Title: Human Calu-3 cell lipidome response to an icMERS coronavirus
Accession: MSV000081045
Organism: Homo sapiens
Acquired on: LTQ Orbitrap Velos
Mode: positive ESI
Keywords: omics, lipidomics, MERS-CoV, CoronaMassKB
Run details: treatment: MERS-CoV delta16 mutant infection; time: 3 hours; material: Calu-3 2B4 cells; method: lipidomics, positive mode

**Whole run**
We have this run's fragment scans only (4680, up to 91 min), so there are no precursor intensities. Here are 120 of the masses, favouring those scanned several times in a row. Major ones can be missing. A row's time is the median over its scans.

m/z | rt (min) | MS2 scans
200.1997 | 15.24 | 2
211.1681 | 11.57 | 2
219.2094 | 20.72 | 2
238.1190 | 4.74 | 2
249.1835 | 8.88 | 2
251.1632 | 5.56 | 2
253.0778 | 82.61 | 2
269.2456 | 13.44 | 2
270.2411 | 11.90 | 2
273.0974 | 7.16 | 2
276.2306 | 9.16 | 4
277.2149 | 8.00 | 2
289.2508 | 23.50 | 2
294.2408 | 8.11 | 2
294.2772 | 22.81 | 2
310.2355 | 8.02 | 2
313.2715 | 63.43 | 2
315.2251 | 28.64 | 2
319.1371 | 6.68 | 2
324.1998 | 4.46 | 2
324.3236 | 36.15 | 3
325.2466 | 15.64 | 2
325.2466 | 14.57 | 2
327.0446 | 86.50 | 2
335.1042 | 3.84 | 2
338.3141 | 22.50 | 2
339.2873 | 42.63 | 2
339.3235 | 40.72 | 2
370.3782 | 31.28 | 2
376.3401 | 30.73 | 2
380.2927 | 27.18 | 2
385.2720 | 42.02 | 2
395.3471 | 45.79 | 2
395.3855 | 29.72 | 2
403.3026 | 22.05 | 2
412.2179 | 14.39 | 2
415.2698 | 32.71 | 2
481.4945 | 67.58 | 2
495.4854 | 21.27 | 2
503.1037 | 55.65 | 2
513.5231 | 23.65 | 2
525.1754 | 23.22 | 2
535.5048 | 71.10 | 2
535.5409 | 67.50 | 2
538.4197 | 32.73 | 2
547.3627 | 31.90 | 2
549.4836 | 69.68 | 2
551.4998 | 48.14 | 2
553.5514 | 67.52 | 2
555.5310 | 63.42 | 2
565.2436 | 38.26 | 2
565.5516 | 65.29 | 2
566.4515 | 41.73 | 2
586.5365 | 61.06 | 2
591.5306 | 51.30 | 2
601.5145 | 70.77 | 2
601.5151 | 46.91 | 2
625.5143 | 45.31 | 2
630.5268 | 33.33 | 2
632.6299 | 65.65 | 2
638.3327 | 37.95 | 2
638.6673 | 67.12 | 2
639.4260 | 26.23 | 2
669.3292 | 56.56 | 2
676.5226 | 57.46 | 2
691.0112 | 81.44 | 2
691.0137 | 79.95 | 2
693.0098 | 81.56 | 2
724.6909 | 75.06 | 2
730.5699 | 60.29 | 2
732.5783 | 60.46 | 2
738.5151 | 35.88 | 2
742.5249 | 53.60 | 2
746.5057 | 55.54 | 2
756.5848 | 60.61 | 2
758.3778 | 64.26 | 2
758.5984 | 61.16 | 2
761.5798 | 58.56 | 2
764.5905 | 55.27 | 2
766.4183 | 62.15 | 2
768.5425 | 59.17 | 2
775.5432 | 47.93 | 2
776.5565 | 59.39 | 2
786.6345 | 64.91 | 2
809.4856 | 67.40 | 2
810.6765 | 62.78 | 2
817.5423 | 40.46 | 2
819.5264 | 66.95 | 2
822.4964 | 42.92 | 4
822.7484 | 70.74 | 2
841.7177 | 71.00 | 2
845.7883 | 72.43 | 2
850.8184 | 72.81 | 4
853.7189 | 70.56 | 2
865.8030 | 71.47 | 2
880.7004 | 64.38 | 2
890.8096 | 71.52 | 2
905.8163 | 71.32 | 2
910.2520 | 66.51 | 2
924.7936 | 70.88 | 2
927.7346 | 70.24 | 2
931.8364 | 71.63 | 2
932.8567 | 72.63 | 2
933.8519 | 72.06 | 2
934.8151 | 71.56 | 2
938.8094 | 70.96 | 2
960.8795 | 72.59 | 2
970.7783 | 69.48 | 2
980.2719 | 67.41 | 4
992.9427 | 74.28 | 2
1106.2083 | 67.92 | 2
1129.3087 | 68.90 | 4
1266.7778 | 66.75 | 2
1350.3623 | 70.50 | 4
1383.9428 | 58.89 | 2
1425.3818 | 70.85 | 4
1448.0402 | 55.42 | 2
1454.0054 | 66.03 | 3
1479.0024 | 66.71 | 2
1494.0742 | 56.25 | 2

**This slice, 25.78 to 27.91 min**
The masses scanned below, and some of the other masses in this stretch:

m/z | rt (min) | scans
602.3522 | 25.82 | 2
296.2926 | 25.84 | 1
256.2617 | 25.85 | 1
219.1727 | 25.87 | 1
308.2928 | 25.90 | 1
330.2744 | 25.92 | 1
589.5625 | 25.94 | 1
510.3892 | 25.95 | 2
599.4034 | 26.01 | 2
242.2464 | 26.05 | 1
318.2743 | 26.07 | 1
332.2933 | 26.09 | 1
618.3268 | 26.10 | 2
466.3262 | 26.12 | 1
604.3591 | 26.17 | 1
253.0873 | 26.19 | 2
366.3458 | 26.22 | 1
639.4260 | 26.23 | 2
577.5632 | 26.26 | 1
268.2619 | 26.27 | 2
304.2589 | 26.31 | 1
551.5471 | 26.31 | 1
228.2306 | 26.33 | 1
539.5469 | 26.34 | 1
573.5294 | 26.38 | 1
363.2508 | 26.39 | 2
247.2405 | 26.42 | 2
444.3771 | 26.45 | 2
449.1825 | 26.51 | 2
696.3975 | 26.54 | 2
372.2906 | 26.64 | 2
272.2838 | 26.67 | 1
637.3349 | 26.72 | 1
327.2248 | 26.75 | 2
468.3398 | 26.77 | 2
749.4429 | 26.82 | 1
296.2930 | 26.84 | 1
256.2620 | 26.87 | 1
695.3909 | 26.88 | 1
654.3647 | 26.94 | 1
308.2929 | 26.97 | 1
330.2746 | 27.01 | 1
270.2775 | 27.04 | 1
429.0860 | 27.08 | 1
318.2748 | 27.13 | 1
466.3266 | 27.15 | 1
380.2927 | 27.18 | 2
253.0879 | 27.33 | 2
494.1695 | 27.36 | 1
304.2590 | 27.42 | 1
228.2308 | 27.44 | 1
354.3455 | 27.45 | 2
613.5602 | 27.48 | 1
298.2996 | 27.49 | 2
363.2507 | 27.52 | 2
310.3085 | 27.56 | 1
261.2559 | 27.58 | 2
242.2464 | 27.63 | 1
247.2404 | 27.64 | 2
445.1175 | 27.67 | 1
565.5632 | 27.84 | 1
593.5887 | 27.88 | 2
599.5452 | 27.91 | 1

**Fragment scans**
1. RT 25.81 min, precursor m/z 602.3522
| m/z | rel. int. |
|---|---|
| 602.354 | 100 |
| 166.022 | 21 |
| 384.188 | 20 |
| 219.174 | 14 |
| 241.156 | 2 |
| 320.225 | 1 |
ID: Likely Cn1c(=O)n(Cc2cc(C(C)(C)C)c(O)c(C(C)(C)C)c2)c(=O)n(Cc2cc(C(C)(C)C)c(O)c(C(C)(C)C)c2)c1=O (C34H49N3O5, [M+Na]+). Class: Benzene and substituted derivatives.
Peak formulas, by exact mass:
166.022 = C4H5N3NaO3+
219.174 = C15H23O+
241.156 = C15H22NaO+
384.188 = C19H27N3NaO4+
602.354 = precursor
Structure candidates for C34H49N3O5 [M+Na]+, most likely first:
77% Cn1c(=O)n(Cc2cc(C(C)(C)C)c(O)c(C(C)(C)C)c2)c(=O)n(Cc2cc(C(C)(C)C)c(O)c(C(C)(C)C)c2)c1=O
23% none of these

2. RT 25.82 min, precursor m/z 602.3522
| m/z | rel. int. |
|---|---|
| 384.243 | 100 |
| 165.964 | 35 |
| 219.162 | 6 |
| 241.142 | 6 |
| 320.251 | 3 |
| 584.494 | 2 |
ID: Likely Cn1c(=O)n(Cc2cc(C(C)(C)C)c(O)c(C(C)(C)C)c2)c(=O)n(Cc2cc(C(C)(C)C)c(O)c(C(C)(C)C)c2)c1=O (C34H49N3O5, [M+Na]+). This scan alone may not settle the call.
Peak formulas, by exact mass:
384.243 = C26H30N3+
Structure candidates for C34H49N3O5 [M+Na]+, most likely first:
73% Cn1c(=O)n(Cc2cc(C(C)(C)C)c(O)c(C(C)(C)C)c2)c(=O)n(Cc2cc(C(C)(C)C)c(O)c(C(C)(C)C)c2)c1=O
27% none of these

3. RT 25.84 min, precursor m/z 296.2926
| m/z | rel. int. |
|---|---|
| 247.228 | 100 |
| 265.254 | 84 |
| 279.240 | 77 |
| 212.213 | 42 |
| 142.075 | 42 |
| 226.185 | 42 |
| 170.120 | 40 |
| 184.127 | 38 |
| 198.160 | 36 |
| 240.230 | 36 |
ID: Ion formula probably C19H38NO+. Much of the strong signal is not assigned to this ion.

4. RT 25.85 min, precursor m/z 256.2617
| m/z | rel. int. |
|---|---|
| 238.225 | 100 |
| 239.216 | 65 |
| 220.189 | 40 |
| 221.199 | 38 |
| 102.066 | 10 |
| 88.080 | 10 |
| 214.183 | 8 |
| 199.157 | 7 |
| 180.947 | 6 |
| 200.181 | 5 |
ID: Ion formula probably C16H34NO+. Much of the strong signal is not assigned to this ion.

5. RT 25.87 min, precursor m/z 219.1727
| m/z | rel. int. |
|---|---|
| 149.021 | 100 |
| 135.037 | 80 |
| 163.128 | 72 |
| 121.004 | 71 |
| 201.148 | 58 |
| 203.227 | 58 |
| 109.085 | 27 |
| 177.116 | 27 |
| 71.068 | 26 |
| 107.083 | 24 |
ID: Ion formula probably C15H23O+. This scan alone may not settle the call. Much of the strong signal is not assigned to this ion.

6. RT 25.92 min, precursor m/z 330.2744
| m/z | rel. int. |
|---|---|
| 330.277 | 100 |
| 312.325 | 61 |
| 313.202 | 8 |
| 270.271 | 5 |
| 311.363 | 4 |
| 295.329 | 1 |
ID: The ion is C20H37NNaO+. This ion alone may not settle the call.

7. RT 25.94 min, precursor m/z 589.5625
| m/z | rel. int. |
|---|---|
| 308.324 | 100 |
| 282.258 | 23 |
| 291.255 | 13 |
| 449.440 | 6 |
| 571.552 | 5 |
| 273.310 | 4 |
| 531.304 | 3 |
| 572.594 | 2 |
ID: Ion formula probably C38H73N2O2+. This scan alone may not settle the call. Much of the strong signal is not assigned to this ion.

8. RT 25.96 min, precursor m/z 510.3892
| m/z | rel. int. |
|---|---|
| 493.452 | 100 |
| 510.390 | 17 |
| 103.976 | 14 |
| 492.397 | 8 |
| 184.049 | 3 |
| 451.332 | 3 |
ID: Ion formula probably C26H57NO6P+. This scan alone may not settle the call. Much of the strong signal is not assigned to this ion.

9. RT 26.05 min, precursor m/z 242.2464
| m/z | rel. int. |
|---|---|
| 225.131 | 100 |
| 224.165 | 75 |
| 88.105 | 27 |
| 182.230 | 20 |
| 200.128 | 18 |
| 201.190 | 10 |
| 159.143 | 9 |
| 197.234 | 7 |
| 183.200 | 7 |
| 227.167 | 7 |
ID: Ion formula probably C15H32NO+. This scan alone may not settle the call. Much of the strong signal is not assigned to this ion.

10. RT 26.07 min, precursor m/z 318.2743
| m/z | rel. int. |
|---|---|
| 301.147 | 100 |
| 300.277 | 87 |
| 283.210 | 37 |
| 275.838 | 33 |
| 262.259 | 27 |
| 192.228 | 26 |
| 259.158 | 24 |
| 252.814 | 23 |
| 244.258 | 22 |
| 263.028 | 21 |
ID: Ion formula probably C19H37NNaO+. This ion alone may not settle the call.

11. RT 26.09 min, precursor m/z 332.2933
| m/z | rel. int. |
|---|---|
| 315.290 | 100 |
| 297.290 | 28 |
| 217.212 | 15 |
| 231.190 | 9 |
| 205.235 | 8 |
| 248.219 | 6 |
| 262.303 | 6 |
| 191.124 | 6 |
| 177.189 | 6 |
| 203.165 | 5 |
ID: Ion formula probably C22H38NO+.
Peak formulas, by exact mass:
315.290 = C22H37N+•

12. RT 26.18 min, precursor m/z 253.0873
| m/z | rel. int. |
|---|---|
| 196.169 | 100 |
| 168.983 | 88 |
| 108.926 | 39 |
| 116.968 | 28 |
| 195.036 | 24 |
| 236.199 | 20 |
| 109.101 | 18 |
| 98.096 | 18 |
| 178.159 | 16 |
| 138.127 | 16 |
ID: By mass alone: 109.101 C8H13+. Formula: undetermined. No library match.

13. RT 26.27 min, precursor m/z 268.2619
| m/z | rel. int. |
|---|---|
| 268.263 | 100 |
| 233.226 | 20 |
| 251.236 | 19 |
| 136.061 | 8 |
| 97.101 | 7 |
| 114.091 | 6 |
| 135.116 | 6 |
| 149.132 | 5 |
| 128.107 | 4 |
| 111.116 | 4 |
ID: Probably FA 17:1 amide, C17H33NO, as [M+H]+.
Peak formulas, by exact mass:
97.101 = C7H13+ (loss of C10H21NO)
111.116 = C8H15+ (loss of C9H19NO)
114.091 = C6H12NO+ (loss of C11H22)
128.107 = C7H14NO+ (loss of C10H20)
135.116 = C10H15+
233.226 = C17H29+ (loss of H2O + NH3)
251.236 = C17H31O+ (loss of NH3)
268.263 = precursor

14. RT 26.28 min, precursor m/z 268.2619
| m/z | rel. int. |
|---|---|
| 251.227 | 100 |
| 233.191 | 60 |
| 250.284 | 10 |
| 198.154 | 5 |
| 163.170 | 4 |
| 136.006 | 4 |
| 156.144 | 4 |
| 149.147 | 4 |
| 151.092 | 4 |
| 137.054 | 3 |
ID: The ion is C17H34NO+. This scan alone may not settle the call.

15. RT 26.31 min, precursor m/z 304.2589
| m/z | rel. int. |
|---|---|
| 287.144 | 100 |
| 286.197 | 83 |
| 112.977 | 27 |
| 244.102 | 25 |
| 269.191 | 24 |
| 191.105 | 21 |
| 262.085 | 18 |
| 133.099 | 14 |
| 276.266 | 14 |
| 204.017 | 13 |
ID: Ion formula probably C18H35NNaO+. This ion alone may not settle the call.

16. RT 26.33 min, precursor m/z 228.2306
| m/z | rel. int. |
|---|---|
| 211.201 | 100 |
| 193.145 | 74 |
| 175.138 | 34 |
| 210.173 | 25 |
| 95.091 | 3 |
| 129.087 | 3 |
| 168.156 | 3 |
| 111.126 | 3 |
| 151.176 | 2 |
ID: Ion formula probably C14H30NO+. Much of the strong signal is not assigned to this ion.

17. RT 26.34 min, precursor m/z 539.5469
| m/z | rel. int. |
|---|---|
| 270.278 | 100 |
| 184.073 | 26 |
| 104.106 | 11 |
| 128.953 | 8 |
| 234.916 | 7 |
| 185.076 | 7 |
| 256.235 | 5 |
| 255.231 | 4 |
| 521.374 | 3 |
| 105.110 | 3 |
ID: Ion formula probably C34H71N2O2+.
Peak formulas, by exact mass:
104.106 = C5H14NO+
255.231 = C16H31O2+
270.278 = C17H36NO+

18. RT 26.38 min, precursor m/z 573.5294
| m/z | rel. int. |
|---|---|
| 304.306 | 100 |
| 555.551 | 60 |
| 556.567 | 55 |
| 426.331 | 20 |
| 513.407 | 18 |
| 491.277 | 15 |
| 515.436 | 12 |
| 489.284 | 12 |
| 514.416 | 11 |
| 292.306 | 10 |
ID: Ion formula probably C35H70N2NaO2+. This ion alone may not settle the call. Much of the strong signal is not assigned to this ion.

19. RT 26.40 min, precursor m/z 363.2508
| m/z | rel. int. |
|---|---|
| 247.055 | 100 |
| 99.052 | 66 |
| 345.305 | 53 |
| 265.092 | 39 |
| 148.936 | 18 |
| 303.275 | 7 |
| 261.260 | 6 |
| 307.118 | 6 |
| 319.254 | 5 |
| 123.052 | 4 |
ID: The ion is C22H35O4+. This scan alone may not settle the call. Much of the strong signal is not assigned to this ion.

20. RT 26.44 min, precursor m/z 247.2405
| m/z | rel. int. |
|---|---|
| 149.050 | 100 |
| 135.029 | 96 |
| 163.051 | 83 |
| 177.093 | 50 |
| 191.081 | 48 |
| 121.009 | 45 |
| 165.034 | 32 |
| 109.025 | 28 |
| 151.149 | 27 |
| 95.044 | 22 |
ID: The ion is C18H31+. This scan alone may not settle the call. Much of the strong signal is not assigned to this ion.

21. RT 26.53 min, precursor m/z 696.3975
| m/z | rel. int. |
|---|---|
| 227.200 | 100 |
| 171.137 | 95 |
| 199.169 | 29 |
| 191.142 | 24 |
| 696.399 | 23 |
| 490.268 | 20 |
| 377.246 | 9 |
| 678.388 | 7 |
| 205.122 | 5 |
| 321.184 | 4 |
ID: Candidate ion formulas, none certain: C40H59NO7P+ 0.51. Top candidate: [M+H]+ of C40H58NO7P. Assuming C40H59NO7P+: assigned product ions: 678.388 C40H57NO6P+, 490.268 C27H41NO5P+, 377.246 C26H33O2+, 321.184 C22H25O2+, 227.200 C14H27O2+, 205.122 C13H17O2+, 199.169 C12H23O2+, 191.142 C13H19O+, 171.137 C10H19O2+. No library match.

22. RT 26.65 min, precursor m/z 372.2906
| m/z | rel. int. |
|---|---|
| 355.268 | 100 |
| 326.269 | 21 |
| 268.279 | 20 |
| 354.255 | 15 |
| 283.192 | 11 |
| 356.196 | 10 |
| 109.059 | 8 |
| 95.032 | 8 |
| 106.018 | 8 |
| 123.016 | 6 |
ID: The ion is C21H42NO2S+. This scan alone may not settle the call.

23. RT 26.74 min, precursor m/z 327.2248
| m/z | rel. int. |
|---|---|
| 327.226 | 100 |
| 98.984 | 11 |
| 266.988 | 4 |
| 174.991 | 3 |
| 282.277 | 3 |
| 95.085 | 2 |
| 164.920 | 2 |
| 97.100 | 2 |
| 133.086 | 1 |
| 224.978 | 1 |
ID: By mass alone: 133.086 C6H13O3+, 97.100 C7H13+, 95.085 C7H11+. Formula: undetermined. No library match.

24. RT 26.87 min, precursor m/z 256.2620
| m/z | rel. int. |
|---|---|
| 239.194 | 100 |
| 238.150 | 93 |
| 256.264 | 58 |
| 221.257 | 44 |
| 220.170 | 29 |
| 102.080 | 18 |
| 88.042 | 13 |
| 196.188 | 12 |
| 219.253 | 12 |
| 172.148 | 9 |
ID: Ion formula probably C16H34NO+. This scan alone may not settle the call. Much of the strong signal is not assigned to this ion.

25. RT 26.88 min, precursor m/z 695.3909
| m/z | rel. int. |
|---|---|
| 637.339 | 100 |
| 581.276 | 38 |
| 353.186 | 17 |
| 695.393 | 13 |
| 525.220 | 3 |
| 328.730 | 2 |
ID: Candidate ion formulas, none certain: C32H59N2O14+ 0.27. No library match.

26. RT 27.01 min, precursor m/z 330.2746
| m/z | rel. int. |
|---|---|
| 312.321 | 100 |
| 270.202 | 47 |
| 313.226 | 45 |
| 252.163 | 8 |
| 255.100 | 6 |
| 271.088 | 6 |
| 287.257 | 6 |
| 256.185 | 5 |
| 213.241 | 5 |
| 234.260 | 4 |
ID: The ion is C20H37NNaO+. This ion alone may not settle the call.

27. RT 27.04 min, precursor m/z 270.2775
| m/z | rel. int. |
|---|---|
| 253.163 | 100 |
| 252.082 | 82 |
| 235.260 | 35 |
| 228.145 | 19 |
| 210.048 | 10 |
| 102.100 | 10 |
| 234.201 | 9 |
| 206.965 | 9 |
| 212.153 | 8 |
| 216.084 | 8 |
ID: Ion formula probably C17H36NO+. Much of the strong signal is not assigned to this ion.

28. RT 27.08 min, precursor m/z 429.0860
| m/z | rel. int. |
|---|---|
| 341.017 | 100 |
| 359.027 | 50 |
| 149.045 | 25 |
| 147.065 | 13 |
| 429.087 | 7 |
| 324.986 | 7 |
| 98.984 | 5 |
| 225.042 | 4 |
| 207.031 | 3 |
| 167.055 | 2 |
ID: Reads as siloxane background ion.

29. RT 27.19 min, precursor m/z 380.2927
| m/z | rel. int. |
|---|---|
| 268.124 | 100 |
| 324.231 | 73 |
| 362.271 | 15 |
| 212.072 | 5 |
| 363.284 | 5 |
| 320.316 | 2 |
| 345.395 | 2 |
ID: The ion is C26H38NO+. This scan alone may not settle the call.

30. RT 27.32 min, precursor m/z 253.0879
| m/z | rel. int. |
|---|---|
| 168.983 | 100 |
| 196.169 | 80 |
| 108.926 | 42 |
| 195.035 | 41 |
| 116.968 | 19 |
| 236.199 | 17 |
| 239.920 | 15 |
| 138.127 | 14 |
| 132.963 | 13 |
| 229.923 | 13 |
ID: Formula: undetermined. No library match.

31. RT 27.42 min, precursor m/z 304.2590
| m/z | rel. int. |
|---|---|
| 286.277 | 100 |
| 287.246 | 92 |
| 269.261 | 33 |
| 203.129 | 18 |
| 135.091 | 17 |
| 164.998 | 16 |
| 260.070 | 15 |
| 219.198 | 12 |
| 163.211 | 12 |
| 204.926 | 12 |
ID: The ion is C18H35NNaO+. This ion alone may not settle the call. Much of the strong signal is not assigned to this ion.

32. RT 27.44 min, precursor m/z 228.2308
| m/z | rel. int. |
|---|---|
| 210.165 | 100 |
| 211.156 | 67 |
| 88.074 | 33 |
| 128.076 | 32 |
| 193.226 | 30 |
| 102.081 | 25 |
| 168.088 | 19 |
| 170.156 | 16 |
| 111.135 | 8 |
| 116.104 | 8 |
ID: Ion formula probably C14H30NO+. Much of the strong signal is not assigned to this ion.

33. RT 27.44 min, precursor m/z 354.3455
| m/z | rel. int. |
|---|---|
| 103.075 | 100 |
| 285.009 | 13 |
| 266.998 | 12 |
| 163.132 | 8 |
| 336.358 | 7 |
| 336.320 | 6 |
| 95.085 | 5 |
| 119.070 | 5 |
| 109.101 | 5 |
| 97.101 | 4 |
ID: By mass alone: 95.085 C7H11+. Formula: undetermined. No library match.

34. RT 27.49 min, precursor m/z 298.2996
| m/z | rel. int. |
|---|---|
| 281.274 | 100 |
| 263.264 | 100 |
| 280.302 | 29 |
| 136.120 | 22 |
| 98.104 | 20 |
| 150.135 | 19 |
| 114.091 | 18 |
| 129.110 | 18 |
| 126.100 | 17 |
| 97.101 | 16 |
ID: Mass differences fit NH3 to 281.274, H2O + NH3 to 263.264. By mass alone: 97.101 C7H13+. Formula: undetermined. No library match.

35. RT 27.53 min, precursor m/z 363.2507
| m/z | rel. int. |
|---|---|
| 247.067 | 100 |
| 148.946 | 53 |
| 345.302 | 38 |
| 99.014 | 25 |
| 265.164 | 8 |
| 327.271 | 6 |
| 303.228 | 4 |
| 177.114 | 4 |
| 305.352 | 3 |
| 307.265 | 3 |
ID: The ion is C22H35O4+. This scan alone may not settle the call. Much of the strong signal is not assigned to this ion.

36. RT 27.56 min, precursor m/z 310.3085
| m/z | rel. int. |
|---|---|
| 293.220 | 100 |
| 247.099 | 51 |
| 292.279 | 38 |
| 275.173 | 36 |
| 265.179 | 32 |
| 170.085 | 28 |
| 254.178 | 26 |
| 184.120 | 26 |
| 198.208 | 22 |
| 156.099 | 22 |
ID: Ion formula probably C20H40NO+. Much of the strong signal is not assigned to this ion.

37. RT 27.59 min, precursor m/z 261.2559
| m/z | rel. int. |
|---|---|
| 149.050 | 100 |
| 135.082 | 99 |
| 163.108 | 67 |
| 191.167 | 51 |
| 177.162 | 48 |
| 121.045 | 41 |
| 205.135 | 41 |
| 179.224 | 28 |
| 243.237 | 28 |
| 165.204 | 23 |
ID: The ion is C19H33+. This scan alone may not settle the call. Much of the strong signal is not assigned to this ion.

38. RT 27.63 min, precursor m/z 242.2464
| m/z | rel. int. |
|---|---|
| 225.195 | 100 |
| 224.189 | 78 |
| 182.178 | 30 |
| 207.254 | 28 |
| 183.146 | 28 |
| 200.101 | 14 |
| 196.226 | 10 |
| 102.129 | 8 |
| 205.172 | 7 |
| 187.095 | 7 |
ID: Ion formula probably C15H32NO+. This scan alone may not settle the call. Much of the strong signal is not assigned to this ion.

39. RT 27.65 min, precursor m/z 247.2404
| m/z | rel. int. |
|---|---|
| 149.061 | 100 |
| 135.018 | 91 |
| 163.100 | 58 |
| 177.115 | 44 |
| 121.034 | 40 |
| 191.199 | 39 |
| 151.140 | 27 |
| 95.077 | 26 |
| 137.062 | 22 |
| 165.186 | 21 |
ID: The ion is C18H31+. This scan alone may not settle the call. Much of the strong signal is not assigned to this ion.

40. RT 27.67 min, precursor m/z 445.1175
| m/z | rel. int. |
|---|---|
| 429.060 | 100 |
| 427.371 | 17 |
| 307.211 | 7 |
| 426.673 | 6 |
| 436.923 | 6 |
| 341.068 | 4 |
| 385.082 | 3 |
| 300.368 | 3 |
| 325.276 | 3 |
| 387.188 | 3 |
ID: Reads as siloxane background ion. This scan alone may not settle the call.

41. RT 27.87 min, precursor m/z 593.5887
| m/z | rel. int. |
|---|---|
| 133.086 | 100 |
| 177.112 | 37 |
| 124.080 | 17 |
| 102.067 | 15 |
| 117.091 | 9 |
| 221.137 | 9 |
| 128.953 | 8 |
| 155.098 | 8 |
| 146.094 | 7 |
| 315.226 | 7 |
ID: By mass alone: 133.086 C6H13O3+, 117.091 C6H13O2+. Formula: undetermined. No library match.

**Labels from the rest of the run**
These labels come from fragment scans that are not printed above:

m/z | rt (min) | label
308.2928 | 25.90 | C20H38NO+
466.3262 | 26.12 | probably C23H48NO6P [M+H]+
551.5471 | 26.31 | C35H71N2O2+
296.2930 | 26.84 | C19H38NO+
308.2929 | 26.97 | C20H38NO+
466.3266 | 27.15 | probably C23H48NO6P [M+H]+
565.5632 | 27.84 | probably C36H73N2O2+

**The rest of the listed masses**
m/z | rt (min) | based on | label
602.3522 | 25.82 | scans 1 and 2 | likely Cn1c(=O)n(Cc2cc(C(C)(C)C)c(O)c(C(C)(C)C)c2)c(=O)n(Cc2cc(C(C)(C)C)c(O)c(C(C)(C)C)c2)c1=O, C34H49N3O5 [M+Na]+, usually a lab contaminant
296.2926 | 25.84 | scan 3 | tentatively C19H38NO+ (the spectrum may be mixed)
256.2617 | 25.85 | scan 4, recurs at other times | tentatively C16H34NO+ (the spectrum may be mixed) (perhaps background, or a peak's tail)
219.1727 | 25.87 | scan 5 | tentatively C15H23O+ (the spectrum may be mixed)
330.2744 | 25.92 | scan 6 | probably C20H37NNaO+
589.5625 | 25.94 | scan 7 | tentatively C38H73N2O2+ (the spectrum may be mixed)
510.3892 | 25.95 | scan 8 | tentatively C26H57NO6P+ (the spectrum may be mixed)
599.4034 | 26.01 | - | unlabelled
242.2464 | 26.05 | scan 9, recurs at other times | tentatively C15H32NO+ (the spectrum may be mixed) (perhaps background, or a peak's tail)
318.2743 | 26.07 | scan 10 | tentatively C19H37NNaO+
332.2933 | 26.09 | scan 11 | tentatively C22H38NO+
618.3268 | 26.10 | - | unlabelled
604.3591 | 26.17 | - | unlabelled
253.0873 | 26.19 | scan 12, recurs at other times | unlabelled (perhaps background, or a peak's tail)
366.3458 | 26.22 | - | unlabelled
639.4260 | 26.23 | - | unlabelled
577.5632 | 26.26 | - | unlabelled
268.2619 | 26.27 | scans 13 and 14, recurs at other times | likely FA 17:1 amide, C17H33NO [M+H]+, usually a lab contaminant (perhaps background, or a peak's tail)
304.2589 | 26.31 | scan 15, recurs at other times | tentatively C18H35NNaO+ (perhaps background, or a peak's tail)
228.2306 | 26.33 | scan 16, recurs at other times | tentatively C14H30NO+ (the spectrum may be mixed) (perhaps background, or a peak's tail)
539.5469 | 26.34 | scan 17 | tentatively C34H71N2O2+
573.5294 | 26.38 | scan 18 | tentatively C35H70N2NaO2+ (the spectrum may be mixed)
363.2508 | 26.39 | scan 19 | probably C22H35O4+ (the spectrum may be mixed)
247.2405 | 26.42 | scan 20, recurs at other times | probably C18H31+ (the spectrum may be mixed) (perhaps background, or a peak's tail)
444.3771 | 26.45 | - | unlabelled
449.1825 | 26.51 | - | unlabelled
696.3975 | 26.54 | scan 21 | unlabelled
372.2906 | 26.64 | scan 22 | probably C21H42NO2S+
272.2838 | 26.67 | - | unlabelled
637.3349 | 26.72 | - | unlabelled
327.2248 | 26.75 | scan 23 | unlabelled
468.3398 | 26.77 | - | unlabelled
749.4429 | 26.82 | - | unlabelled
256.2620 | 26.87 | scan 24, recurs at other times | tentatively C16H34NO+ (the spectrum may be mixed) (perhaps background, or a peak's tail)
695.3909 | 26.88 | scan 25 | unlabelled
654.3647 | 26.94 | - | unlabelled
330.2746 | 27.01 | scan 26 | probably C20H37NNaO+
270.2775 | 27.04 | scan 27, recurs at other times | tentatively C17H36NO+ (the spectrum may be mixed) (perhaps background, or a peak's tail)
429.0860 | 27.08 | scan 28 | probably a siloxane background ion
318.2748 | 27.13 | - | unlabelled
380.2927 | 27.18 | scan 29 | probably C26H38NO+
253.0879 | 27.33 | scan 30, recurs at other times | unlabelled (perhaps background, or a peak's tail)
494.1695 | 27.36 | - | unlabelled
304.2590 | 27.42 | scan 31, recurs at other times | probably C18H35NNaO+ (the spectrum may be mixed) (perhaps background, or a peak's tail)
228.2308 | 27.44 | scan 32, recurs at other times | tentatively C14H30NO+ (the spectrum may be mixed) (perhaps background, or a peak's tail)
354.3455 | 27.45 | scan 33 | unlabelled
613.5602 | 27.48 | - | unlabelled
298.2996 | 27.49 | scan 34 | unlabelled
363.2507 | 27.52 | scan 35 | probably C22H35O4+ (the spectrum may be mixed)
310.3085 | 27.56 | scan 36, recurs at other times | tentatively C20H40NO+ (the spectrum may be mixed) (perhaps background, or a peak's tail)
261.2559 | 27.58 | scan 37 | probably C19H33+ (the spectrum may be mixed)
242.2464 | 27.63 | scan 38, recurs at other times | tentatively C15H32NO+ (the spectrum may be mixed) (perhaps background, or a peak's tail)
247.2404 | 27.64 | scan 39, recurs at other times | probably C18H31+ (the spectrum may be mixed) (perhaps background, or a peak's tail)
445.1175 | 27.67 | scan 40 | probably a siloxane background ion
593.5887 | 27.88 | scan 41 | unlabelled
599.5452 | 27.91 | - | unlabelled